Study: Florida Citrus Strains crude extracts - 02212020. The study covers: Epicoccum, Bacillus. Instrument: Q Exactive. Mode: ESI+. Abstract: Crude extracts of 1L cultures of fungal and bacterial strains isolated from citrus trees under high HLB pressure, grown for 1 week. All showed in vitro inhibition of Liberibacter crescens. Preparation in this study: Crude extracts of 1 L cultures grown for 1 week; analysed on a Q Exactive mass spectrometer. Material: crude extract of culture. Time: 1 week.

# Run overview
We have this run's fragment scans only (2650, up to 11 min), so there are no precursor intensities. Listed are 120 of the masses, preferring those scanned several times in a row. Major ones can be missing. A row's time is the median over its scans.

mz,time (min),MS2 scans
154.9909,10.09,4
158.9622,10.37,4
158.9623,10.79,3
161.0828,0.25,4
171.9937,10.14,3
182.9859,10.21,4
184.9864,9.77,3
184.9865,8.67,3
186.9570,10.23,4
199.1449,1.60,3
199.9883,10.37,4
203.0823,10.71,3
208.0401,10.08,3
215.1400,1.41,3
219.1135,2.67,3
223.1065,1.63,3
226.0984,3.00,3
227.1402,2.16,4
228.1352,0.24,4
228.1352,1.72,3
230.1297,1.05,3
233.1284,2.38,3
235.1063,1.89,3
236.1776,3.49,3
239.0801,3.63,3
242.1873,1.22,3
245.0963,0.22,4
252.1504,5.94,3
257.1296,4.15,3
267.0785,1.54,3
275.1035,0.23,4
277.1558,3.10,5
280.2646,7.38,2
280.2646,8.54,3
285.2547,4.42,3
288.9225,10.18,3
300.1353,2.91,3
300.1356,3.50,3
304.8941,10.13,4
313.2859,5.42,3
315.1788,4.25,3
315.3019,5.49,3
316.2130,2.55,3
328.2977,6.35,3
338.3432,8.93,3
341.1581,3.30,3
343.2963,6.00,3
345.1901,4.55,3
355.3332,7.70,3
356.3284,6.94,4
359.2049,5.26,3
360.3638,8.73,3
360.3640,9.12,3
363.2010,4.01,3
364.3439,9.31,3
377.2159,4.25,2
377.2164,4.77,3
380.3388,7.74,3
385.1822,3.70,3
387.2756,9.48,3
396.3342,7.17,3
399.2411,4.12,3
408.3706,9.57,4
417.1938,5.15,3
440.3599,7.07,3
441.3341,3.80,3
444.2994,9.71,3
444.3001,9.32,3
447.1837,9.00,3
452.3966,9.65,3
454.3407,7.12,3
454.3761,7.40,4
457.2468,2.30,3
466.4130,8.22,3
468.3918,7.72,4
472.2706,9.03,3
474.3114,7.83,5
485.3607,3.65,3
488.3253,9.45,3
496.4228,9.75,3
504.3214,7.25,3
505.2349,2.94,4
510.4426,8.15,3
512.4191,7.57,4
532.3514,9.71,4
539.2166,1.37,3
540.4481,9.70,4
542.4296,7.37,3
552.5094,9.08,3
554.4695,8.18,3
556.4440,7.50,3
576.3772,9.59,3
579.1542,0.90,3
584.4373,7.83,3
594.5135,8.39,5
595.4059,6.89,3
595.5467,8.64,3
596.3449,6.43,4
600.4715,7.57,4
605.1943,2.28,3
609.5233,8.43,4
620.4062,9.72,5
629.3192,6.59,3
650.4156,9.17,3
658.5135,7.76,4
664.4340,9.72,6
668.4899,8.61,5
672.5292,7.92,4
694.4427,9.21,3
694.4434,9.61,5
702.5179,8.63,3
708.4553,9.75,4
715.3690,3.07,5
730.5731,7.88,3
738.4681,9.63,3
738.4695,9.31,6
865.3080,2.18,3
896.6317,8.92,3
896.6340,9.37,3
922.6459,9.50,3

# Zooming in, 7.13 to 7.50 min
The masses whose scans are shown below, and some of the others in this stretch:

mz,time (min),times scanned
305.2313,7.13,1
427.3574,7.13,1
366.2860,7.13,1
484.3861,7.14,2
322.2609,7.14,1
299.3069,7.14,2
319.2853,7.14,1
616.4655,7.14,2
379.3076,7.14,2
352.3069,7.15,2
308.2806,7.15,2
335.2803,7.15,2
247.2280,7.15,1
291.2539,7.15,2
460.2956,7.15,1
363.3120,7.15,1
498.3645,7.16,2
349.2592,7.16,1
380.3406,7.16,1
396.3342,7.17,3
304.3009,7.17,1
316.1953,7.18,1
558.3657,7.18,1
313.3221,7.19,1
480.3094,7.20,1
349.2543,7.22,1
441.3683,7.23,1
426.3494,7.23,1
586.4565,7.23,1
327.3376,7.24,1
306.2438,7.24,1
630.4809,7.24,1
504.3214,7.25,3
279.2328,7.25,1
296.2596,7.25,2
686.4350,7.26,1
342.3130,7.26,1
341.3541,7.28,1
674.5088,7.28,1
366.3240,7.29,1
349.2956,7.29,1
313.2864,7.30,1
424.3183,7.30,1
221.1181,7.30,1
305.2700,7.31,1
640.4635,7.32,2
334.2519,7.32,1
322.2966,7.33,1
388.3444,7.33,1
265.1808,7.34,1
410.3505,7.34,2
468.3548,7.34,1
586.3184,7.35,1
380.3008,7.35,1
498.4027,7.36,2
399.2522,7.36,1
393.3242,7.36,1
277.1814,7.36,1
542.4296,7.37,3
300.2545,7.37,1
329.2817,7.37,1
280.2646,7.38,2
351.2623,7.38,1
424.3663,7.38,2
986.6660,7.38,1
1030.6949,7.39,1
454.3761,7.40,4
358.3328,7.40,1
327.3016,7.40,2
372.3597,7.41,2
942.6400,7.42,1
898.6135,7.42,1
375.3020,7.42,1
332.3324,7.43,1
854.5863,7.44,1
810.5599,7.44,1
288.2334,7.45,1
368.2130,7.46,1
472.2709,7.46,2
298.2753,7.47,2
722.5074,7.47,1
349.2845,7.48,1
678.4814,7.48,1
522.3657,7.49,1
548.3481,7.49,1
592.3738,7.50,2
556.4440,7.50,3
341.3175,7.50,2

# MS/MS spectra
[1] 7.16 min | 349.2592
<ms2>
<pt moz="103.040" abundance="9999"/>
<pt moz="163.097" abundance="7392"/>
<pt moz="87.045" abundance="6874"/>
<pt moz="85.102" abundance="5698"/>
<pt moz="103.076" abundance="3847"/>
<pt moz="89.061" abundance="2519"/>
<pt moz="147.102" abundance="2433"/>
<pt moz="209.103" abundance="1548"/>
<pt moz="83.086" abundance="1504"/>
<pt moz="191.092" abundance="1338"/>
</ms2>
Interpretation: Reads as magnesium adduct ion (MgC18H35N3O2+). Confidence 0.54.

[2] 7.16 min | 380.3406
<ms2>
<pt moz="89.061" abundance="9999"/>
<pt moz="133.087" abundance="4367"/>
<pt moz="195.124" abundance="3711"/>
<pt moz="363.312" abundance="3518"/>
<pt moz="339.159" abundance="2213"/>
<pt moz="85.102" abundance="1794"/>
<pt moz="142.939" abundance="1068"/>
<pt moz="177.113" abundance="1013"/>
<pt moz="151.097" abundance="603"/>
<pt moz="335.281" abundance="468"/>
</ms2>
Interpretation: [M+NH4]+ of C20H42O5; probably 3,6,9,12-Tetraoxatetracosan-1-ol, CCCCCCCCCCCCOCCOCCOCCOCCO or a near isomer. Confidence 0.89.
Ranked candidates for C20H42O5 [M+NH4]+:
  3,6,9,12-Tetraoxatetracosan-1-ol, CCCCCCCCCCCCOCCOCCOCCOCCO, p=0.41
  2-[2-[2-[2-(3-methylundecoxy)ethoxy]ethoxy]ethoxy]ethanol, CCCCCCCCC(C)CCOCCOCCOCCOCCO, p=0.06
  something else, p=0.53
Annotated peaks:
  m/z 85.102 C6H13+
  m/z 151.097 C6H15O4+
  m/z 195.124 C8H19O5+
  m/z 335.281 C18H39O5+
  m/z 363.312 C20H43O5+

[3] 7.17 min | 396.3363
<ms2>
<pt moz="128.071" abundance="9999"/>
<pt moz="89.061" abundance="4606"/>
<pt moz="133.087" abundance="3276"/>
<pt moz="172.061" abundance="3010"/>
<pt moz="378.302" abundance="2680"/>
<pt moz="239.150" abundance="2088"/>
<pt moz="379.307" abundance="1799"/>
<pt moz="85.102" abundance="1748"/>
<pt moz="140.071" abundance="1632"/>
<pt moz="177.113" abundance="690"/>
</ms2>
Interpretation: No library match. Formula: undetermined. Fragments with one fitting formula: 140.071 C7H10NO2+, 133.087 C6H13O3+, 128.071 C6H10NO2+, 89.061 C4H9O2+, 85.102 C6H13+.

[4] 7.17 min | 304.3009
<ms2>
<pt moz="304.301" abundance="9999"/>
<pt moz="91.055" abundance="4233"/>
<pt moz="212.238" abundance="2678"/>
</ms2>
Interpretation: [M]+ of C21H38N: Benzododecinium, CCCCCCCCCCCC[N+](C)(C)Cc1ccccc1, or an isomer much like it. Confidence 0.97.
Annotated peaks:
  m/z 91.055 C7H7+
  m/z 212.238 C14H30N+
  m/z 304.301 C21H38N+ (precursor)

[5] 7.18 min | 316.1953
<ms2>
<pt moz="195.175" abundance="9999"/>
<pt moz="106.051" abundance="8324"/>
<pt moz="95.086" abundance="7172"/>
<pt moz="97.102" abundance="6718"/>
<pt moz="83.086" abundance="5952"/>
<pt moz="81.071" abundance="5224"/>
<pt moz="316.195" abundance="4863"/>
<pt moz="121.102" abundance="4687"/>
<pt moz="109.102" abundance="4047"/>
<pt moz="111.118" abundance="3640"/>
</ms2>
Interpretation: Likely formula C16H29NO3S ([M+H]+, ion C16H30NO3S+). Confidence 0.84.
Annotated peaks:
  m/z 81.071 C6H9+
  m/z 83.086 C6H11+
  m/z 95.086 C7H11+
  m/z 97.102 C7H13+
  m/z 106.051 C3H8NO3+
  m/z 109.102 C8H13+
  m/z 111.118 C8H15+
  m/z 121.102 C9H13+
  m/z 195.175 C13H23O+
  m/z 316.195 C16H30NO3S+ (precursor)

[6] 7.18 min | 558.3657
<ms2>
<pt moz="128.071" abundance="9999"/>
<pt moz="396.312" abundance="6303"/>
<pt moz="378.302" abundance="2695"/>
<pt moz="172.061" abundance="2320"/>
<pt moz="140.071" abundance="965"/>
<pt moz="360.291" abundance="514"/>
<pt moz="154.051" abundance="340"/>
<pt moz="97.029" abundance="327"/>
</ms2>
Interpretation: Tentatively Epicoccamide, CC(CCCCCCCCCCCCCCOC1OC(CO)C(O)C(O)C1O)C(O)=C1C(=O)C(C)N(C)C1=O or a related isomer (C29H51NO9, [M+H]+). Confidence 0.61. Likely class: Fatty Acyls.
Annotated peaks:
  m/z 128.071 C6H10NO2+
  m/z 140.071 C7H10NO2+
  m/z 172.061 C7H10NO4+
  m/z 360.291 C23H38NO2+
  m/z 378.302 C23H40NO3+
  m/z 396.312 C23H42NO4+

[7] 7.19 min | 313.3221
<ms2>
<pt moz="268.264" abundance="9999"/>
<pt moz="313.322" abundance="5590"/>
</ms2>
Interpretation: Likely formula C19H40N2O ([M+H]+, ion C19H41N2O+). Confidence 0.88.
Ranked candidates for C19H40N2O [M+H]+:
  N-[3-(dimethylamino)propyl]tetradecanamide, CCCCCCCCCCCCCC(=O)NCCCN(C)C, p=0.15
  something else, p=0.85
Annotated peaks:
  m/z 268.264 C17H34NO+
  m/z 313.322 C19H41N2O+ (precursor)

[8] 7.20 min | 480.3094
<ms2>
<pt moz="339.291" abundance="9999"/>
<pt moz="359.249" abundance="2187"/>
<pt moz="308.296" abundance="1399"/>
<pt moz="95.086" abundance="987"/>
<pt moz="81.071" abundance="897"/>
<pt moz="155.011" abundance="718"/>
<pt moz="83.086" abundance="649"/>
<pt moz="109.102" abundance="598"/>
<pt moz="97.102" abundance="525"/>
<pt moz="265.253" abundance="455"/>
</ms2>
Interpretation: [M+H]+ of LPE 18:1, C23H46NO7P (rule-based lipid annotation).
Annotated peaks:
  m/z 81.071 C6H9+
  m/z 83.086 C6H11+
  m/z 95.086 C7H11+
  m/z 97.102 C7H13+
  m/z 109.102 C8H13+
  m/z 155.011 C3H8O5P+
  m/z 265.253 C18H33O+
  m/z 308.296 C20H38NO+
  m/z 339.291 C21H39O3+

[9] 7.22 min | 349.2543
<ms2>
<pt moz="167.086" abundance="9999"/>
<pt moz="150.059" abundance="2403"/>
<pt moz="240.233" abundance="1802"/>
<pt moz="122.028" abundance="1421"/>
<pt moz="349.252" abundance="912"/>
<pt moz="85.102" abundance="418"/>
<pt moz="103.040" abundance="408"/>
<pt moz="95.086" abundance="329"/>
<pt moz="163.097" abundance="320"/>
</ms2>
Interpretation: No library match. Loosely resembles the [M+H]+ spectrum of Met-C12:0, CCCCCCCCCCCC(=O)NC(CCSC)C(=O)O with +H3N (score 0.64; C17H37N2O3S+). Formula: undetermined.

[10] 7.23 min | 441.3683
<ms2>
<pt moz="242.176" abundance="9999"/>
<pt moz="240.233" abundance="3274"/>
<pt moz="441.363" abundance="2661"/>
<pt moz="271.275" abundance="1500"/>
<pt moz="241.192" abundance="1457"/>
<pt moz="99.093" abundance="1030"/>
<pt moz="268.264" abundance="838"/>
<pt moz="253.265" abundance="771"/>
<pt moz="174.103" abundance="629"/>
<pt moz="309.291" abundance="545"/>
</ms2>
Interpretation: Likely formula C25H48N2O4 ([M+H]+, ion C25H49N2O4+). Confidence 0.97.
Annotated peaks:
  m/z 99.093 C5H11N2+
  m/z 240.233 C15H30NO+
  m/z 241.192 C13H25N2O2+
  m/z 242.176 C13H24NO3+
  m/z 253.265 C16H33N2+
  m/z 268.264 C17H34NO+
  m/z 271.275 C16H35N2O+
  m/z 309.291 C19H37N2O+

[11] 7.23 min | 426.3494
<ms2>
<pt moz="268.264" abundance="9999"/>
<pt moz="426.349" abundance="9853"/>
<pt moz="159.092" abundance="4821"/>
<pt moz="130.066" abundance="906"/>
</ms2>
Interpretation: Best ion formula, uncertain: C27H44N3O+. Confidence 0.78.
Annotated peaks:
  m/z 130.066 C9H8N+
  m/z 159.092 C10H11N2+
  m/z 268.264 C17H34NO+
  m/z 426.349 C27H44N3O+ (precursor)

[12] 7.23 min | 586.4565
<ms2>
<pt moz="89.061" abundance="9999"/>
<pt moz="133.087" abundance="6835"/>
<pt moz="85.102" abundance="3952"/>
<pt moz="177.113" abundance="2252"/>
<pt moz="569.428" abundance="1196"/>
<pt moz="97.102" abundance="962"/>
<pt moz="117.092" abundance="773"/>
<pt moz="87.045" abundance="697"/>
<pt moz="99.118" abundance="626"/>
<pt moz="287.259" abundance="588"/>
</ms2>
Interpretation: Tentatively CCCCCCCCCCCOCCOCCOCCOCCOCCOCCOCCOCCOCCO or a related isomer (C29H60O10, [M+NH4]+). Confidence 0.60.
Annotated peaks:
  m/z 85.102 C6H13+
  m/z 87.045 C4H7O2+
  m/z 89.061 C4H9O2+
  m/z 97.102 C7H13+
  m/z 99.118 C7H15+
  m/z 117.092 C6H13O2+
  m/z 133.087 C6H13O3+
  m/z 177.113 C8H17O4+
  m/z 287.259 C17H35O3+
  m/z 569.428 C29H61O10+

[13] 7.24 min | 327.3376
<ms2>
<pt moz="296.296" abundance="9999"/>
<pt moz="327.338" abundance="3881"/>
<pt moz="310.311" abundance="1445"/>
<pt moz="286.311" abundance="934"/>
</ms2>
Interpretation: Likely formula C20H42N2O ([M+H]+, ion C20H43N2O+). Confidence 0.93.
Ranked candidates for C20H42N2O [M+H]+:
  N-[3-(methylamino)propyl]hexadecanamide, CCCCCCCCCCCCCCCC(=O)NCCCNC, p=0.24
  CCCCCCCCCCCCCCCC(=O)N(C)CCCN (in silico), p=0.03
  something else, p=0.73
Annotated peaks:
  m/z 286.311 C18H40NO+
  m/z 296.296 C19H38NO+
  m/z 310.311 C20H40NO+
  m/z 327.338 C20H43N2O+ (precursor)

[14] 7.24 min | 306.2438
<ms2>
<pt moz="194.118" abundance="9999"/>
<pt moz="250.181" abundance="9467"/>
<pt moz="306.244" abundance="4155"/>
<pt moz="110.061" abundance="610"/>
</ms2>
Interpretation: The ion is C19H32NO2+. Confidence 0.96.
Annotated peaks:
  m/z 110.061 C6H8NO+
  m/z 194.118 C11H16NO2+
  m/z 250.181 C15H24NO2+
  m/z 306.244 C19H32NO2+ (precursor)

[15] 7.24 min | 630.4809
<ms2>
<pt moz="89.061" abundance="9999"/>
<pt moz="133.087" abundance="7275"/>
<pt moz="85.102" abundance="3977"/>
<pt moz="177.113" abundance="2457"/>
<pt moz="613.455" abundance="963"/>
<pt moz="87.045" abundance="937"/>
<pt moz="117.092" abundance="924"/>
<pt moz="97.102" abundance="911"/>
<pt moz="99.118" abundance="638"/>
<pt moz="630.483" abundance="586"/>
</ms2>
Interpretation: Tentatively CCCCCCCCCCCOCCOCCOCCOCCOCCOCCOCCOCCOCCOCCO or a related isomer (C31H64O11, [M+NH4]+). Confidence 0.58.
Annotated peaks:
  m/z 85.102 C6H13+
  m/z 87.045 C4H7O2+
  m/z 89.061 C4H9O2+
  m/z 97.102 C7H13+
  m/z 99.118 C7H15+
  m/z 117.092 C6H13O2+
  m/z 133.087 C6H13O3+
  m/z 177.113 C8H17O4+
  m/z 613.455 C31H65O11+
  m/z 630.483 C31H68NO11+ (precursor)

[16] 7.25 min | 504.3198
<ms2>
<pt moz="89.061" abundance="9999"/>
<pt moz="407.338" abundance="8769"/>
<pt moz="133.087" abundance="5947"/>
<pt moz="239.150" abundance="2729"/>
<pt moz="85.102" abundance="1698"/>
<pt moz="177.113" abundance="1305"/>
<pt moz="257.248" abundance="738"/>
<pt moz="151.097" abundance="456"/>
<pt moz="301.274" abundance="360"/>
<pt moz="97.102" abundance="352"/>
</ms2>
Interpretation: Tentatively C12-alkyl-5-ethoxy-sulfate, CCCCCCCCCCCCOCCOCCOCCOCCOCCOS(=O)(=O)O or a related isomer (C22H46O9S, [M+NH4]+). Confidence 0.52. Likely class: Organic sulfuric acids and derivatives.
Ranked candidates for C22H46O9S [M+NH4]+:
  C12-alkyl-5-ethoxy-sulfate, CCCCCCCCCCCCOCCOCCOCCOCCOCCOS(=O)(=O)O, p=0.43
  something else, p=0.57
Annotated peaks:
  m/z 85.102 C6H13+
  m/z 89.061 C4H9O2+
  m/z 133.087 C6H13O3+
  m/z 151.097 C6H15O4+
  m/z 177.113 C8H17O4+
  m/z 239.150 C10H23O6+
  m/z 257.248 C16H33O2+
  m/z 407.338 C22H47O6+

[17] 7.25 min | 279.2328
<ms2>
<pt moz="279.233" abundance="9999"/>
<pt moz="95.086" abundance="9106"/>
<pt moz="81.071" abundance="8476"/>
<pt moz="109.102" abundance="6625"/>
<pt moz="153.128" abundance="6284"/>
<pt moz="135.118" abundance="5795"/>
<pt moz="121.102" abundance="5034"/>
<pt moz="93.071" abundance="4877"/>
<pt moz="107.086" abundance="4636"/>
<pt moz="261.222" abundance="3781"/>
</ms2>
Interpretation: The ion is C18H31O2+. Confidence 1.00.
Annotated peaks:
  m/z 81.071 C6H9+
  m/z 93.071 C7H9+
  m/z 95.086 C7H11+
  m/z 107.086 C8H11+
  m/z 109.102 C8H13+
  m/z 121.102 C9H13+
  m/z 135.118 C10H15+
  m/z 153.128 C10H17O+
  m/z 261.222 C18H29O+
  m/z 279.233 C18H31O2+ (precursor)

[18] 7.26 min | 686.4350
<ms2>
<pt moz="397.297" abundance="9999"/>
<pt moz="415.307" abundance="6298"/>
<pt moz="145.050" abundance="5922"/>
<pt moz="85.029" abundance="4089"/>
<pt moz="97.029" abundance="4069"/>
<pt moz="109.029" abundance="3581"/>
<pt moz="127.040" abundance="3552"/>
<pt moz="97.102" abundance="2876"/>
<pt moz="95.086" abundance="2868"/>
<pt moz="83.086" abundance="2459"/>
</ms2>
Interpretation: Best ion formula, uncertain: C32H64NO14+. Confidence 0.70. Likely class: Glycerolipids.
Annotated peaks:
  m/z 83.086 C6H11+
  m/z 85.029 C4H5O2+
  m/z 95.086 C7H11+
  m/z 97.029 C5H5O2+
  m/z 97.102 C7H13+
  m/z 109.029 C6H5O2+
  m/z 127.040 C6H7O3+
  m/z 145.050 C6H9O4+
  m/z 415.307 C23H43O6+

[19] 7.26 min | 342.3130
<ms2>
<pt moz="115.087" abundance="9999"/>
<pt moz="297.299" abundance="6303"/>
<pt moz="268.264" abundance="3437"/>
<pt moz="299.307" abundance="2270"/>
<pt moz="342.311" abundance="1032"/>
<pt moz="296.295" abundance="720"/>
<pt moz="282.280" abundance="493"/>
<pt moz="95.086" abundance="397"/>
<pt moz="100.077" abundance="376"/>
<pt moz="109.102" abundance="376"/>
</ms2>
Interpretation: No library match. Formula: undetermined. Precursor loses HNCO to 299.307. Fragments with one fitting formula: 115.087 C5H11N2O+.

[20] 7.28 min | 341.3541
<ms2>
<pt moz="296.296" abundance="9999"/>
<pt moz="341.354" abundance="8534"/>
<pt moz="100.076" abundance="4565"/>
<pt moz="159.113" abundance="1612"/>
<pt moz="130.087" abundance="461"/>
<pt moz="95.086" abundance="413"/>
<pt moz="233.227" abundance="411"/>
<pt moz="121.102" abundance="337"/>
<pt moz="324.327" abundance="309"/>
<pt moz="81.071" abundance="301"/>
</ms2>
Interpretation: Likely formula C21H44N2O ([M+H]+, ion C21H45N2O+). Confidence 0.82.
Ranked candidates for C21H44N2O [M+H]+:
  N-[3-(dimethylamino)propyl]hexadecanamide, CCCCCCCCCCCCCCCC(=O)NCCCN(C)C, p=0.38
  N-[2-(dimethylamino)ethyl]heptadecanamide, CCCCCCCCCCCCCCCCC(=O)NCCN(C)C, p=0.06
  N-[2-(dimethylamino)ethyl]-N-methylhexadecanamide, CCCCCCCCCCCCCCCC(=O)N(C)CCN(C)C, p=0.04
  something else, p=0.52
Annotated peaks:
  m/z 95.086 C7H11+
  m/z 100.076 C5H10NO+
  m/z 296.296 C19H38NO+
  m/z 341.354 C21H45N2O+ (precursor)

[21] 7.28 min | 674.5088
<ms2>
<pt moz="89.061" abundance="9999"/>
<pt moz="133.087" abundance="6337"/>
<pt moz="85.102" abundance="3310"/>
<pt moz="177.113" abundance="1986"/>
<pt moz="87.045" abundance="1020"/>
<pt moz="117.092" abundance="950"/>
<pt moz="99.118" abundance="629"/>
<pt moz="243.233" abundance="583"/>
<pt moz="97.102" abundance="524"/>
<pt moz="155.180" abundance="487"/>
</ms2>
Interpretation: Tentatively CCCCCCCCCCCOCCOCCOCCOCCOCCOCCOCCOCCOCCOCCOCCO or a related isomer (C33H68O12, [M+NH4]+). Confidence 0.62. Likely class: Organooxygen compounds.
Annotated peaks:
  m/z 85.102 C6H13+
  m/z 87.045 C4H7O2+
  m/z 89.061 C4H9O2+
  m/z 97.102 C7H13+
  m/z 99.118 C7H15+
  m/z 117.092 C6H13O2+
  m/z 133.087 C6H13O3+
  m/z 155.180 C11H23+
  m/z 177.113 C8H17O4+
  m/z 243.233 C15H31O2+

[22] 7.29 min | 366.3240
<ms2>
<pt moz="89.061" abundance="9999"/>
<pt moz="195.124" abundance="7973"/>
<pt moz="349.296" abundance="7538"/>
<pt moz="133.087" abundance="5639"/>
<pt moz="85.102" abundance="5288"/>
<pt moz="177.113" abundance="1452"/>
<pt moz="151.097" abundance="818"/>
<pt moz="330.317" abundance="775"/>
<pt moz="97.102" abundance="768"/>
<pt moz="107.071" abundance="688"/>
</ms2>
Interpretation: Likely formula C19H40O5 ([M+NH4]+, ion C19H44NO5+). Confidence 0.99. Likely class: Organooxygen compounds.
Ranked candidates for C19H40O5 [M+NH4]+:
  2-[2-[2-(2-undecoxyethoxy)ethoxy]ethoxy]ethanol, CCCCCCCCCCCOCCOCCOCCOCCO, p=0.23
  something else, p=0.77
Annotated peaks:
  m/z 85.102 C6H13+
  m/z 97.102 C7H13+
  m/z 107.071 C4H11O3+
  m/z 151.097 C6H15O4+
  m/z 195.124 C8H19O5+
  m/z 349.296 C19H41O5+

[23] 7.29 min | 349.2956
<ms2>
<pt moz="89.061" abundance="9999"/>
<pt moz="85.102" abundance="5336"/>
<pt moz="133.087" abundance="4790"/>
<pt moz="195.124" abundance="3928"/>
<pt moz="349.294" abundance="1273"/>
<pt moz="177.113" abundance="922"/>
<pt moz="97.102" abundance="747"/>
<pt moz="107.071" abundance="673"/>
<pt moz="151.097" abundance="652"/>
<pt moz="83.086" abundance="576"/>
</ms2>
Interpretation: Likely formula C19H40O5 ([M+H]+, ion C19H41O5+). Confidence 0.99. Likely class: Organooxygen compounds.
Ranked candidates for C19H40O5 [M+H]+:
  2-[2-[2-(2-undecoxyethoxy)ethoxy]ethoxy]ethanol, CCCCCCCCCCCOCCOCCOCCOCCO, p=0.43
  2-[2-[2-[2-(3-methyldecoxy)ethoxy]ethoxy]ethoxy]ethanol, CCCCCCCC(C)CCOCCOCCOCCOCCO, p=0.06
  2-[2-[2-[2-(2-methyldecoxy)ethoxy]ethoxy]ethoxy]ethanol, CCCCCCCCC(C)COCCOCCOCCOCCO, p=0.05
  2-[2-[2-[2-(9-methyldecoxy)ethoxy]ethoxy]ethoxy]ethanol, CC(C)CCCCCCCCOCCOCCOCCOCCO, p=0.04
  2-[2-[2-[2-(4-methyldecoxy)ethoxy]ethoxy]ethoxy]ethanol, CCCCCCC(C)CCCOCCOCCOCCOCCO, p=0.03
  something else, p=0.39
Annotated peaks:
  m/z 83.086 C6H11+
  m/z 85.102 C6H13+
  m/z 97.102 C7H13+
  m/z 107.071 C4H11O3+
  m/z 151.097 C6H15O4+
  m/z 195.124 C8H19O5+
  m/z 349.294 C19H41O5+ (precursor)

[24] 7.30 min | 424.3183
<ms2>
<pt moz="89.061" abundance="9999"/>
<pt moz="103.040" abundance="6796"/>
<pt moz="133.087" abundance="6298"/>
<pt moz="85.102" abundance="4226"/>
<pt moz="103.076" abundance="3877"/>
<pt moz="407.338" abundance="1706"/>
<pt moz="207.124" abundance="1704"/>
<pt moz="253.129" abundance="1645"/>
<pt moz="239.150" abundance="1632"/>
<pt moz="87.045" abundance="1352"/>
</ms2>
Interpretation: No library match. Formula: undetermined. Fragments with one fitting formula: 133.087 C6H13O3+, 103.076 C5H11O2+, 103.040 C4H7O3+, 89.061 C4H9O2+, 87.045 C4H7O2+, 85.102 C6H13+.

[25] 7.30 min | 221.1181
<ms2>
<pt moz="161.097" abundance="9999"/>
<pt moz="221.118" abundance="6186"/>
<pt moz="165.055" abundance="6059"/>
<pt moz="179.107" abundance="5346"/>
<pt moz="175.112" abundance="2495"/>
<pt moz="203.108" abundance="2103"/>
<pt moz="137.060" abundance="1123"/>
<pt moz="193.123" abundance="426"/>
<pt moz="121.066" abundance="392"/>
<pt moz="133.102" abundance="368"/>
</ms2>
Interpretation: The ion is C13H17O3+. Confidence 1.00.
Annotated peaks:
  m/z 137.060 C8H9O2+
  m/z 161.097 C11H13O+
  m/z 165.055 C9H9O3+
  m/z 175.112 C12H15O+
  m/z 179.107 C11H15O2+
  m/z 193.123 C12H17O2+
  m/z 203.108 C13H15O2+
  m/z 221.118 C13H17O3+ (precursor)

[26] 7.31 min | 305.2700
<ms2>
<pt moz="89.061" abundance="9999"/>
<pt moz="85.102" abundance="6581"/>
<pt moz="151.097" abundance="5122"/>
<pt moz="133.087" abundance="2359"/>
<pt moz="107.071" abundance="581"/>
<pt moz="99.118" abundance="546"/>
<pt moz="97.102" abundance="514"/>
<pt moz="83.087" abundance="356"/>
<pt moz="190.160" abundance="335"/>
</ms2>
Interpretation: [M+H]+ of C17H36O4; probably 2-[2-(2-undecoxyethoxy)ethoxy]ethanol, CCCCCCCCCCCOCCOCCOCCO or a near isomer. Confidence 0.71.
Annotated peaks:
  m/z 85.102 C6H13+
  m/z 97.102 C7H13+
  m/z 99.118 C7H15+
  m/z 107.071 C4H11O3+
  m/z 151.097 C6H15O4+

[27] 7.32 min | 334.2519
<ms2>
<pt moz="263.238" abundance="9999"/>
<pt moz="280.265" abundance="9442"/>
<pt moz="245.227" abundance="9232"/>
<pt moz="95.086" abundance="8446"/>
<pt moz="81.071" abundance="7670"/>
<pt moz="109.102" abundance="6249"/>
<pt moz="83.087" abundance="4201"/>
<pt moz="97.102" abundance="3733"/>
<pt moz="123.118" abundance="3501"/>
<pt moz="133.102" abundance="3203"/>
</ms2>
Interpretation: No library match. Formula: undetermined. Fragments with one fitting formula: 133.102 C10H13+, 123.118 C9H15+, 109.102 C8H13+, 97.102 C7H13+, 95.086 C7H11+, 83.087 C6H11+, 81.071 C6H9+.

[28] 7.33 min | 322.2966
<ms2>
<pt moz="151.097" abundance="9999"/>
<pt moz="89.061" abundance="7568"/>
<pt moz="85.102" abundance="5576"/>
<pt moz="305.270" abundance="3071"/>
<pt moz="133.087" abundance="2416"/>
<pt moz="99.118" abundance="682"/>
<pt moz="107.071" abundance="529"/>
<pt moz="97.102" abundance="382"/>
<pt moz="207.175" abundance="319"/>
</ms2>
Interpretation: Comes out with scan 26, and together they fit one molecule, C17H36O4, as [M+H]+ there and [M+NH4]+ here. Tentatively 2-[2-(2-undecoxyethoxy)ethoxy]ethanol, CCCCCCCCCCCOCCOCCOCCO or a related isomer (C17H36O4, [M+NH4]+). Confidence 0.69.
Annotated peaks:
  m/z 85.102 C6H13+
  m/z 99.118 C7H15+
  m/z 107.071 C4H11O3+
  m/z 151.097 C6H15O4+
  m/z 305.270 C17H37O4+

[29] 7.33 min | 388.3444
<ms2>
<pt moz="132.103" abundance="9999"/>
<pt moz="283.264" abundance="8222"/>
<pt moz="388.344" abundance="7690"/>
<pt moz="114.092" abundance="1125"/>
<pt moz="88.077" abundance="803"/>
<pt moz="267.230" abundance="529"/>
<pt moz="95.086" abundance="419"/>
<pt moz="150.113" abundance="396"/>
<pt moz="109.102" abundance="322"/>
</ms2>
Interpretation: Likely formula C22H45NO4 ([M+H]+, ion C22H46NO4+). Confidence 0.99.
Ranked candidates for C22H45NO4 [M+H]+:
  2-[bis(2-hydroxyethyl)amino]ethyl hexadecanoate, CCCCCCCCCCCCCCCC(=O)OCCN(CCO)CCO, p=0.43
  something else, p=0.57
Annotated peaks:
  m/z 88.077 C4H10NO+
  m/z 95.086 C7H11+
  m/z 114.092 C6H12NO+
  m/z 132.103 C6H14NO2+
  m/z 283.264 C18H35O2+
  m/z 388.344 C22H46NO4+ (precursor)

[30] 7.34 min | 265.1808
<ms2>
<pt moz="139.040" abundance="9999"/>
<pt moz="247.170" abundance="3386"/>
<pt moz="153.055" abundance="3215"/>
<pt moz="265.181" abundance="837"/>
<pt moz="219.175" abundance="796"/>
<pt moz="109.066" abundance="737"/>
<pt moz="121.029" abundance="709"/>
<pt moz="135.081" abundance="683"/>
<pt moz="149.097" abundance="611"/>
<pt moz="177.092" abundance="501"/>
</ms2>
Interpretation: The ion is C16H25O3+. Confidence 0.99.
Annotated peaks:
  m/z 109.066 C7H9O+
  m/z 121.029 C7H5O2+
  m/z 135.081 C9H11O+
  m/z 139.040 C7H7O3+
  m/z 149.097 C10H13O+
  m/z 153.055 C8H9O3+
  m/z 177.092 C11H13O2+
  m/z 219.175 C15H23O+
  m/z 247.170 C16H23O2+
  m/z 265.181 C16H25O3+ (precursor)

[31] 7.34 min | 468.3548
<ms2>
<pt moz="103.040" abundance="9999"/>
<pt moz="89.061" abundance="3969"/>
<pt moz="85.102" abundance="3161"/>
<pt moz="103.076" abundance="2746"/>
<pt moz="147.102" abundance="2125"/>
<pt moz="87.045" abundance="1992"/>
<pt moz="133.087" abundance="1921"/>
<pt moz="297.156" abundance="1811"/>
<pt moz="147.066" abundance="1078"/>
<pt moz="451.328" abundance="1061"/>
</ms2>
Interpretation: Tentatively CCCCCCCCCCCOCCOCCOCCOCCOCCOCC(=O)O or a related isomer (C23H46O8, [M+NH4]+). Confidence 0.54.
Annotated peaks:
  m/z 85.102 C6H13+
  m/z 87.045 C4H7O2+
  m/z 89.061 C4H9O2+
  m/z 103.040 C4H7O3+
  m/z 103.076 C5H11O2+
  m/z 133.087 C6H13O3+
  m/z 147.066 C6H11O4+
  m/z 147.102 C7H15O3+
  m/z 297.156 C12H25O8+
  m/z 451.328 C23H47O8+

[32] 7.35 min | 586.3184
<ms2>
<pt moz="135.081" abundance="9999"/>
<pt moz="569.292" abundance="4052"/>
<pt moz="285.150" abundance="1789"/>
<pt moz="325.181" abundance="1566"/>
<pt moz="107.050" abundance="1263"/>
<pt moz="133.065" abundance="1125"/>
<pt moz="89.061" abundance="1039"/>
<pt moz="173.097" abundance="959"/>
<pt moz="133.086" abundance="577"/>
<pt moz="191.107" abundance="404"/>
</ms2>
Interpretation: Likely formula C36H40O6 ([M+NH4]+, ion C36H44NO6+). Confidence 0.95. Likely class: Benzene and substituted derivatives.
Ranked candidates for C36H40O6 [M+NH4]+:
  CC(C)(c1ccc(O)cc1)c1ccc(OCC(O)COc2ccc(C(C)(C)c3ccc(OCC4CO4)cc3)cc2)cc1, p=0.39
  CC1(C)c2ccc(cc2)OCC(O)COc2ccc(cc2)C(C)(C)c2ccc(cc2)OCC(O)COc2ccc1cc2, p=0.32
  something else, p=0.29
Annotated peaks:
  m/z 107.050 C7H7O+
  m/z 133.065 C9H9O+
  m/z 135.081 C9H11O+
  m/z 173.097 C12H13O+
  m/z 191.107 C12H15O2+
  m/z 285.150 C18H21O3+
  m/z 325.181 C21H25O3+
  m/z 569.292 C36H41O6+

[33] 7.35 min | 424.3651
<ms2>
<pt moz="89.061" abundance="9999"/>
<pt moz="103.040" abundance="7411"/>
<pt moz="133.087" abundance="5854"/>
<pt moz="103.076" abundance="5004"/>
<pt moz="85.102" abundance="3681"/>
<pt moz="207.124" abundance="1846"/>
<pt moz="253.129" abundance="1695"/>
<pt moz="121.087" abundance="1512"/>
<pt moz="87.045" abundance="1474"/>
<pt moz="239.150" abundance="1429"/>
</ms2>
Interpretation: Tentatively Laureth-5, CCCCCCCCCCCCOCCOCCOCCOCCOCCO or a related isomer (C22H46O6, [M+NH4]+). Confidence 0.58.
Annotated peaks:
  m/z 85.102 C6H13+
  m/z 87.045 C4H7O2+
  m/z 103.040 C4H7O3+
  m/z 103.076 C5H11O2+
  m/z 121.087 C5H13O3+
  m/z 207.124 C9H19O5+
  m/z 239.150 C10H23O6+

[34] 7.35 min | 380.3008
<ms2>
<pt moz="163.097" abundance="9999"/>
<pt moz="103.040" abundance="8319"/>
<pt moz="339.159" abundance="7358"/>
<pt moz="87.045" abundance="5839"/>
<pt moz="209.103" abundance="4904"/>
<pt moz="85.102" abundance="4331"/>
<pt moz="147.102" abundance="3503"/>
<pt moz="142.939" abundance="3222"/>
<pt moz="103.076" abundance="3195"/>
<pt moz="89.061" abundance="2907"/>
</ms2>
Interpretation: Likely formula C19H38O6 ([M+NH4]+, ion C19H42NO6+). Confidence 0.95.
Ranked candidates for C19H38O6 [M+NH4]+:
  2-[2-[2-(2-undecoxyethoxy)ethoxy]ethoxy]acetic acid, CCCCCCCCCCCOCCOCCOCCOCC(=O)O, p=0.41
  something else, p=0.59
Annotated peaks:
  m/z 85.102 C6H13+
  m/z 87.045 C4H7O2+
  m/z 89.061 C4H9O2+
  m/z 103.040 C4H7O3+
  m/z 103.076 C5H11O2+
  m/z 147.102 C7H15O3+
  m/z 163.097 C7H15O4+
  m/z 209.103 C8H17O6+

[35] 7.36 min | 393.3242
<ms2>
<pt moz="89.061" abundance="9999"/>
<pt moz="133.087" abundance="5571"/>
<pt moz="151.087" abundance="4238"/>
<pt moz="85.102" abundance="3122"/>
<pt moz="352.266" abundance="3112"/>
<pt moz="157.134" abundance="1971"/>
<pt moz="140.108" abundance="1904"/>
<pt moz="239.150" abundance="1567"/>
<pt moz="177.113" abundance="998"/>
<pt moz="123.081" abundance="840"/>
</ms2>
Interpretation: Likely formula C21H44O6 ([M+H]+, ion C21H45O6+). Confidence 0.91. Likely class: Organooxygen compounds.
Ranked candidates for C21H44O6 [M+H]+:
  2-[2-[2-[2-(2-undecoxyethoxy)ethoxy]ethoxy]ethoxy]ethanol, CCCCCCCCCCCOCCOCCOCCOCCOCCO, p=0.51
  CCCCCCCCC(C)COCCOCCOCCOCCOCCO, p=0.04
  CCCCCCCC(C)CCOCCOCCOCCOCCOCCO, p=0.03
  CCCCCCC(C)CCCOCCOCCOCCOCCOCCO, p=0.03
  something else, p=0.39
Annotated peaks:
  m/z 85.102 C6H13+
  m/z 123.081 C8H11O+
  m/z 239.150 C10H23O6+

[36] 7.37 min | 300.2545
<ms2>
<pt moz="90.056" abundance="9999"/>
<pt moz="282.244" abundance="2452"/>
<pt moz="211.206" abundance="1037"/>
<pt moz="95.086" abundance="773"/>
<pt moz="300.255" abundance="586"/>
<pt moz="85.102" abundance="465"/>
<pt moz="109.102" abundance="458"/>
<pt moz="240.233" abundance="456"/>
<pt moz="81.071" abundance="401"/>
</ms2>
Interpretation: Likely formula C17H33NO3 ([M+H]+, ion C17H34NO3+). Confidence 0.99.
Ranked candidates for C17H33NO3 [M+H]+:
  3-(tetradecanoylamino)propanoic acid, CCCCCCCCCCCCCC(=O)NCCC(=O)O, p=0.38
  something else, p=0.62
Annotated peaks:
  m/z 81.071 C6H9+
  m/z 85.102 C6H13+
  m/z 90.056 C3H8NO2+
  m/z 95.086 C7H11+
  m/z 109.102 C8H13+
  m/z 211.206 C14H27O+
  m/z 240.233 C15H30NO+
  m/z 282.244 C17H32NO2+
  m/z 300.255 C17H34NO3+ (precursor)

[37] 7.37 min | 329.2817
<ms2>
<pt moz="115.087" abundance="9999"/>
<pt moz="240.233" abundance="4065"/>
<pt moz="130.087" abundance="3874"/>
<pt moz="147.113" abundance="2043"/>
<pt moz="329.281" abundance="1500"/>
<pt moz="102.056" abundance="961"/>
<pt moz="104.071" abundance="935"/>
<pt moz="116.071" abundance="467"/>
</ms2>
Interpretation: Likely formula C18H36N2O3 ([M+H]+, ion C18H37N2O3+). Confidence 0.72.
Annotated peaks:
  m/z 102.056 C4H8NO2+
  m/z 104.071 C4H10NO2+
  m/z 115.087 C5H11N2O+
  m/z 116.071 C5H10NO2+
  m/z 130.087 C6H12NO2+
  m/z 147.113 C6H15N2O2+
  m/z 240.233 C15H30NO+
  m/z 329.281 C18H37N2O3+ (precursor)

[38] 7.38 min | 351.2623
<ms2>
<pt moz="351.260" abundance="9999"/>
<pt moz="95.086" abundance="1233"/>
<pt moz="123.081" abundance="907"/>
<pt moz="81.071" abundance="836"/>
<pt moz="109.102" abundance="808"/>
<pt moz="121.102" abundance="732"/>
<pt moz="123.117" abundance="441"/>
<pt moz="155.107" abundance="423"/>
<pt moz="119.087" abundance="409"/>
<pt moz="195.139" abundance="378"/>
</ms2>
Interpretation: Comes out with scan 37, and the two masses fit one molecule, C18H36N2O3, as [M+H]+ there and [M+Na]+ here. Without that clue: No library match. Formula: undetermined. Fragments with one fitting formula: 123.117 C9H15+, 123.081 C8H11O+, 121.102 C9H13+, 119.087 C9H11+, 109.102 C8H13+, 95.086 C7H11+, 81.071 C6H9+.

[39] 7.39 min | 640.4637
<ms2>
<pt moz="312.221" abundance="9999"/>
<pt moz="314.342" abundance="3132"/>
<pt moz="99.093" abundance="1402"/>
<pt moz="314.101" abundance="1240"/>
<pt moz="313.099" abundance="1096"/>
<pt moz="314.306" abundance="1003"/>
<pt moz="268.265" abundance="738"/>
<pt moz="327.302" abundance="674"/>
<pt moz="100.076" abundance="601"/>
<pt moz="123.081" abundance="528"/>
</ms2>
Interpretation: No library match. Formula: undetermined. Fragments with one fitting formula: 123.081 C8H11O+, 100.076 C5H10NO+, 99.093 C5H11N2+.

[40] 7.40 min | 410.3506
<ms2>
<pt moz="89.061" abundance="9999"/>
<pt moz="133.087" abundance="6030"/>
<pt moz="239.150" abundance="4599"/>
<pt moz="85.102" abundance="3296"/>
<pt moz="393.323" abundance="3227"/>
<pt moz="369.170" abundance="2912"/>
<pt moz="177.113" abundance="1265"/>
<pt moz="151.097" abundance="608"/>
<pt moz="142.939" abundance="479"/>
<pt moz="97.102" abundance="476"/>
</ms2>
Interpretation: Comes out with scan 35, and together they fit one molecule, C21H44O6, as [M+H]+ there and [M+NH4]+ here. The ion is then C21H48NO6+.
Annotated peaks:
  m/z 85.102 C6H13+
  m/z 97.102 C7H13+
  m/z 151.097 C6H15O4+
  m/z 239.150 C10H23O6+
  m/z 393.323 C21H45O6+

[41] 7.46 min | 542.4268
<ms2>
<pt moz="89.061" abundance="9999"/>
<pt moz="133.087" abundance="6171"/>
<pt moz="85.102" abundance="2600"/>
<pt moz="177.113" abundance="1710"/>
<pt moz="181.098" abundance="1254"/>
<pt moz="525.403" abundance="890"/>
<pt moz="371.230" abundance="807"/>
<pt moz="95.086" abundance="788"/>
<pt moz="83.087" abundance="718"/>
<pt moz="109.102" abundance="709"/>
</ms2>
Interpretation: Tentatively CCCCCCCCCCCOCCOCCOCCOCCOCCOCCOCCOCCO or a related isomer (C27H56O9, [M+NH4]+). Confidence 0.51.
Annotated peaks:
  m/z 83.087 C6H11+
  m/z 85.102 C6H13+
  m/z 89.061 C4H9O2+
  m/z 95.086 C7H11+
  m/z 109.102 C8H13+
  m/z 133.087 C6H13O3+
  m/z 177.113 C8H17O4+
  m/z 371.230 C16H35O9+
  m/z 525.403 C27H57O9+

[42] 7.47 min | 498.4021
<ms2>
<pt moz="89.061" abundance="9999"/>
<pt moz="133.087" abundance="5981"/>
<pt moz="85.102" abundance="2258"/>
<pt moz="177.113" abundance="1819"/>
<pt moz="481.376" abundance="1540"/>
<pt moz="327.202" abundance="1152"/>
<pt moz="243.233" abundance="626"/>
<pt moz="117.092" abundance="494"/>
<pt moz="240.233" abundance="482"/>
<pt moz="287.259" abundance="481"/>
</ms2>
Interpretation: Tentatively CCCCCCCCCCCOCCOCCOCCOCCOCCOCCOCCO or a related isomer (C25H52O8, [M+NH4]+). Confidence 0.55. Likely class: Organooxygen compounds.
Annotated peaks:
  m/z 85.102 C6H13+
  m/z 89.061 C4H9O2+
  m/z 117.092 C6H13O2+
  m/z 133.087 C6H13O3+
  m/z 177.113 C8H17O4+
  m/z 240.233 C15H30NO+
  m/z 243.233 C15H31O2+
  m/z 327.202 C14H31O8+
  m/z 481.376 C25H53O8+

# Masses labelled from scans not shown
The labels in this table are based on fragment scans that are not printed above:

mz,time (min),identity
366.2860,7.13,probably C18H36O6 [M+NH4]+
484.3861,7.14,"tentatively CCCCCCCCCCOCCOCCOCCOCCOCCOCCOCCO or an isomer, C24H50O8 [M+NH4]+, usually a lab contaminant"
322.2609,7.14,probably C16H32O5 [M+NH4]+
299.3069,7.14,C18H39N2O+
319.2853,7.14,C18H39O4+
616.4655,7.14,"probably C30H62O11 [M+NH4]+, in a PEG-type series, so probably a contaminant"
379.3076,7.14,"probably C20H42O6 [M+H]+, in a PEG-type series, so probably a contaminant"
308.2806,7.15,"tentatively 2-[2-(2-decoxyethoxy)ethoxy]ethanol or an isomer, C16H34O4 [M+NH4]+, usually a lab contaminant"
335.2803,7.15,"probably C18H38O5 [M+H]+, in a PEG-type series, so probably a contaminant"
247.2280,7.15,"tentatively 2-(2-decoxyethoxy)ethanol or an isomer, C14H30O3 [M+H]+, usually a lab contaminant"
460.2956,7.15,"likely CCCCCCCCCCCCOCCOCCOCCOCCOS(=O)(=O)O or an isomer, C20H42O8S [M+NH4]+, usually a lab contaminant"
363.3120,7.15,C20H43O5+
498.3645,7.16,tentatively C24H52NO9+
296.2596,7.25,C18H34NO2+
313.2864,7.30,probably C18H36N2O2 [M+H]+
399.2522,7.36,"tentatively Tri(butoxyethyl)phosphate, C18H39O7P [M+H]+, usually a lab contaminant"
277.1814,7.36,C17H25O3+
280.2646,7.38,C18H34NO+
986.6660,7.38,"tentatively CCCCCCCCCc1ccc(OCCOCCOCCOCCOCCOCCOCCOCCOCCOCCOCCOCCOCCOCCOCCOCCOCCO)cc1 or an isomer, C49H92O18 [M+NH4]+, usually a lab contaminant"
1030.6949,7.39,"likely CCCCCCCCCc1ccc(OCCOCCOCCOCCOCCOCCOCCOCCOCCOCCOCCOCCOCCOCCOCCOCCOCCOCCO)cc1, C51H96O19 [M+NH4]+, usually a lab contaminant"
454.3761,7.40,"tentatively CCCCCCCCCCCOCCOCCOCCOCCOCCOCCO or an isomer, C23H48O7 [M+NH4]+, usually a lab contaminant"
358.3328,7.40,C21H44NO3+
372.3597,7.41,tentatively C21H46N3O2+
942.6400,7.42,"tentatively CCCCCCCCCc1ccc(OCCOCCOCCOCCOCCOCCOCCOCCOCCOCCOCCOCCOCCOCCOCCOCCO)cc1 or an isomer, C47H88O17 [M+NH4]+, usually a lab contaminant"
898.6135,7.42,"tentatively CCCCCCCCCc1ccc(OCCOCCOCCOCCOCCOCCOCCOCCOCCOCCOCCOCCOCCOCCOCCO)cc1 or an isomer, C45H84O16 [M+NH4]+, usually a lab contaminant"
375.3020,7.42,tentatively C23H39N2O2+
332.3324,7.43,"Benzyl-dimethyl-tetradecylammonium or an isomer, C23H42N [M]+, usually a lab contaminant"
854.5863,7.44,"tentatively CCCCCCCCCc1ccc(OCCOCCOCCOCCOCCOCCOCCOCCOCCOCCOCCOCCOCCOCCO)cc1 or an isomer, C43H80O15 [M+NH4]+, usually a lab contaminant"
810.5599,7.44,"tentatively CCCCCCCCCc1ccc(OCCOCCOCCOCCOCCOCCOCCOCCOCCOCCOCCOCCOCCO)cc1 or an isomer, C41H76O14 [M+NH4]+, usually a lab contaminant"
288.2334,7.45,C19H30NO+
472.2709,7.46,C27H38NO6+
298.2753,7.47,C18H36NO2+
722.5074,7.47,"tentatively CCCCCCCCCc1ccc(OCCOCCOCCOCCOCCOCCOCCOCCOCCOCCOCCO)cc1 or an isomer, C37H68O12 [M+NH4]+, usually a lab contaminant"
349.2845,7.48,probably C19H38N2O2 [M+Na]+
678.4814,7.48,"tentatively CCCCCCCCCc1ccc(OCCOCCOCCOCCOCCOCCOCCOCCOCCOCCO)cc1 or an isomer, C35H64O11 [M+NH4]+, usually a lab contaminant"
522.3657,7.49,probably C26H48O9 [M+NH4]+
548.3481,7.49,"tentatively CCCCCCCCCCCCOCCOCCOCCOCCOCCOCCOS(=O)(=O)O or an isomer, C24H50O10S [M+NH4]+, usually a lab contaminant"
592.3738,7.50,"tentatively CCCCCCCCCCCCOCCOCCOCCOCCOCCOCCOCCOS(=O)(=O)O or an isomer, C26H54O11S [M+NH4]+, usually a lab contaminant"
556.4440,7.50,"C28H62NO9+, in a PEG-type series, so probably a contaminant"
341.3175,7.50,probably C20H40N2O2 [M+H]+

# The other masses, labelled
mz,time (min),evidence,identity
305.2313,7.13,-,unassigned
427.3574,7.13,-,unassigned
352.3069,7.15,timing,"probably [M+NH4]+ of the molecule that gives 335.2803 (C18H38O5), in a PEG-type series, so probably a contaminant"
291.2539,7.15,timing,"probably [M+H]+ of the molecule that gives 308.2806 (tentatively 2-[2-(2-decoxyethoxy)ethoxy]ethanol or an isomer), usually a lab contaminant"
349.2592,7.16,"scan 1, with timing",probably [M+H]+ of the molecule that gives 366.2860 (C18H36O6)
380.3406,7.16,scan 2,"likely 3,6,9,12-Tetraoxatetracosan-1-ol or an isomer, C20H42O5 [M+NH4]+, usually a lab contaminant"
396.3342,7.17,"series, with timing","probably [M+NH4]+ of the molecule that gives 379.3076 (C20H42O6), in a PEG-type series, so probably a contaminant"
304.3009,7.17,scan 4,"Benzododecinium or an isomer, C21H38N [M]+, usually a lab contaminant"
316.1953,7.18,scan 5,probably C16H29NO3S [M+H]+
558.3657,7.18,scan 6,"tentatively Epicoccamide or an isomer, C29H51NO9 [M+H]+"
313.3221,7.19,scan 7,probably C19H40N2O [M+H]+
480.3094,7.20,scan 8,"LPE 18:1, C23H46NO7P [M+H]+"
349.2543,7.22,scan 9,unassigned
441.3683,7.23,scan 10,probably C25H48N2O4 [M+H]+
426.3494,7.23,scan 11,tentatively C27H44N3O+
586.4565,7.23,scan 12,"tentatively CCCCCCCCCCCOCCOCCOCCOCCOCCOCCOCCOCCOCCO or an isomer, C29H60O10 [M+NH4]+, usually a lab contaminant"
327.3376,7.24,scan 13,probably C20H42N2O [M+H]+
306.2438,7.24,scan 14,C19H32NO2+
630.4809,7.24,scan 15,"tentatively CCCCCCCCCCCOCCOCCOCCOCCOCCOCCOCCOCCOCCOCCO or an isomer, C31H64O11 [M+NH4]+, usually a lab contaminant"
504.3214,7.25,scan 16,"tentatively C12-alkyl-5-ethoxy-sulfate or an isomer, C22H46O9S [M+NH4]+, usually a lab contaminant"
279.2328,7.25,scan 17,C18H31O2+
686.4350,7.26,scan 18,tentatively C32H64NO14+
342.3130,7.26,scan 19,unassigned
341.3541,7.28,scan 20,probably C21H44N2O [M+H]+
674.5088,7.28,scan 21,"tentatively CCCCCCCCCCCOCCOCCOCCOCCOCCOCCOCCOCCOCCOCCOCCO or an isomer, C33H68O12 [M+NH4]+, usually a lab contaminant"
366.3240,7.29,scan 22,"probably C19H40O5 [M+NH4]+, in a PEG-type series, so probably a contaminant"
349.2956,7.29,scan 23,probably C19H40O5 [M+H]+
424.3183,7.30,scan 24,unassigned
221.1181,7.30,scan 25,C13H17O3+
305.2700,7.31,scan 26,"likely 2-[2-(2-undecoxyethoxy)ethoxy]ethanol or an isomer, C17H36O4 [M+H]+, usually a lab contaminant"
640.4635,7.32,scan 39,unassigned
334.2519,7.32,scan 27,unassigned
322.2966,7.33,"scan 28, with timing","probably [M+NH4]+ of the molecule that gives 305.2700 (likely 2-[2-(2-undecoxyethoxy)ethoxy]ethanol or an isomer), usually a lab contaminant"
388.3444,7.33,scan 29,probably C22H45NO4 [M+H]+
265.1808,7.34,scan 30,C16H25O3+
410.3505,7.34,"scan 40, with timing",probably [M+NH4]+ of the molecule that gives 393.3242 (C21H44O6)
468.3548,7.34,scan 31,"tentatively CCCCCCCCCCCOCCOCCOCCOCCOCCOCC(=O)O or an isomer, C23H46O8 [M+NH4]+, usually a lab contaminant"
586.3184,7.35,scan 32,probably C36H40O6 [M+NH4]+
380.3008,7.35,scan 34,probably C19H38O6 [M+NH4]+
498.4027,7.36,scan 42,"tentatively CCCCCCCCCCCOCCOCCOCCOCCOCCOCCOCCO or an isomer, C25H52O8 [M+NH4]+, usually a lab contaminant"
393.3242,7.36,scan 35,probably C21H44O6 [M+H]+
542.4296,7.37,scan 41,"tentatively CCCCCCCCCCCOCCOCCOCCOCCOCCOCCOCCOCCO or an isomer, C27H56O9 [M+NH4]+, usually a lab contaminant"
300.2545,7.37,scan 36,probably C17H33NO3 [M+H]+
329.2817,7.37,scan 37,probably C18H36N2O3 [M+H]+
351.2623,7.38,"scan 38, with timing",probably [M+Na]+ of the molecule that gives 329.2817 (C18H36N2O3)
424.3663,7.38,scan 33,"tentatively Laureth-5 or an isomer, C22H46O6 [M+NH4]+, usually a lab contaminant"
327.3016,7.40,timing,probably [M+H]+ of the molecule that gives 349.2845 (C19H38N2O2)
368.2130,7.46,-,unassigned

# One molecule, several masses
- At 7.13 min, 2 masses probably come from one molecule, C18H36O6: 366.2860 [M+NH4]+ and 349.2592 [M+H]+.
- At 7.14 min, 2 masses probably come from one molecule, C20H42O6, in a PEG-type series, so probably a contaminant: 379.3076 [M+H]+ and 396.3342 [M+NH4]+.
- At 7.15 min, 2 masses probably come from one molecule, tentatively 2-[2-(2-decoxyethoxy)ethoxy]ethanol or an isomer (C16H34O4), usually a lab contaminant: 308.2806 [M+NH4]+ and 291.2539 [M+H]+.
- At 7.15 min, 2 masses probably come from one molecule, C18H38O5, in a PEG-type series, so probably a contaminant: 335.2803 [M+H]+ and 352.3069 [M+NH4]+.
- At 7.31 min, 2 masses probably come from one molecule, likely 2-[2-(2-undecoxyethoxy)ethoxy]ethanol or an isomer (C17H36O4), usually a lab contaminant: 305.2700 [M+H]+ and 322.2966 [M+NH4]+.
- At 7.36 min, 2 masses probably come from one molecule, C21H44O6: 393.3242 [M+H]+ and 410.3505 [M+NH4]+.
- At 7.37 min, 2 masses probably come from one molecule, C18H36N2O3: 329.2817 [M+H]+ and 351.2623 [M+Na]+.
- At 7.48 min, 2 masses probably come from one molecule, C19H38N2O2: 349.2845 [M+Na]+ and 327.3016 [M+H]+.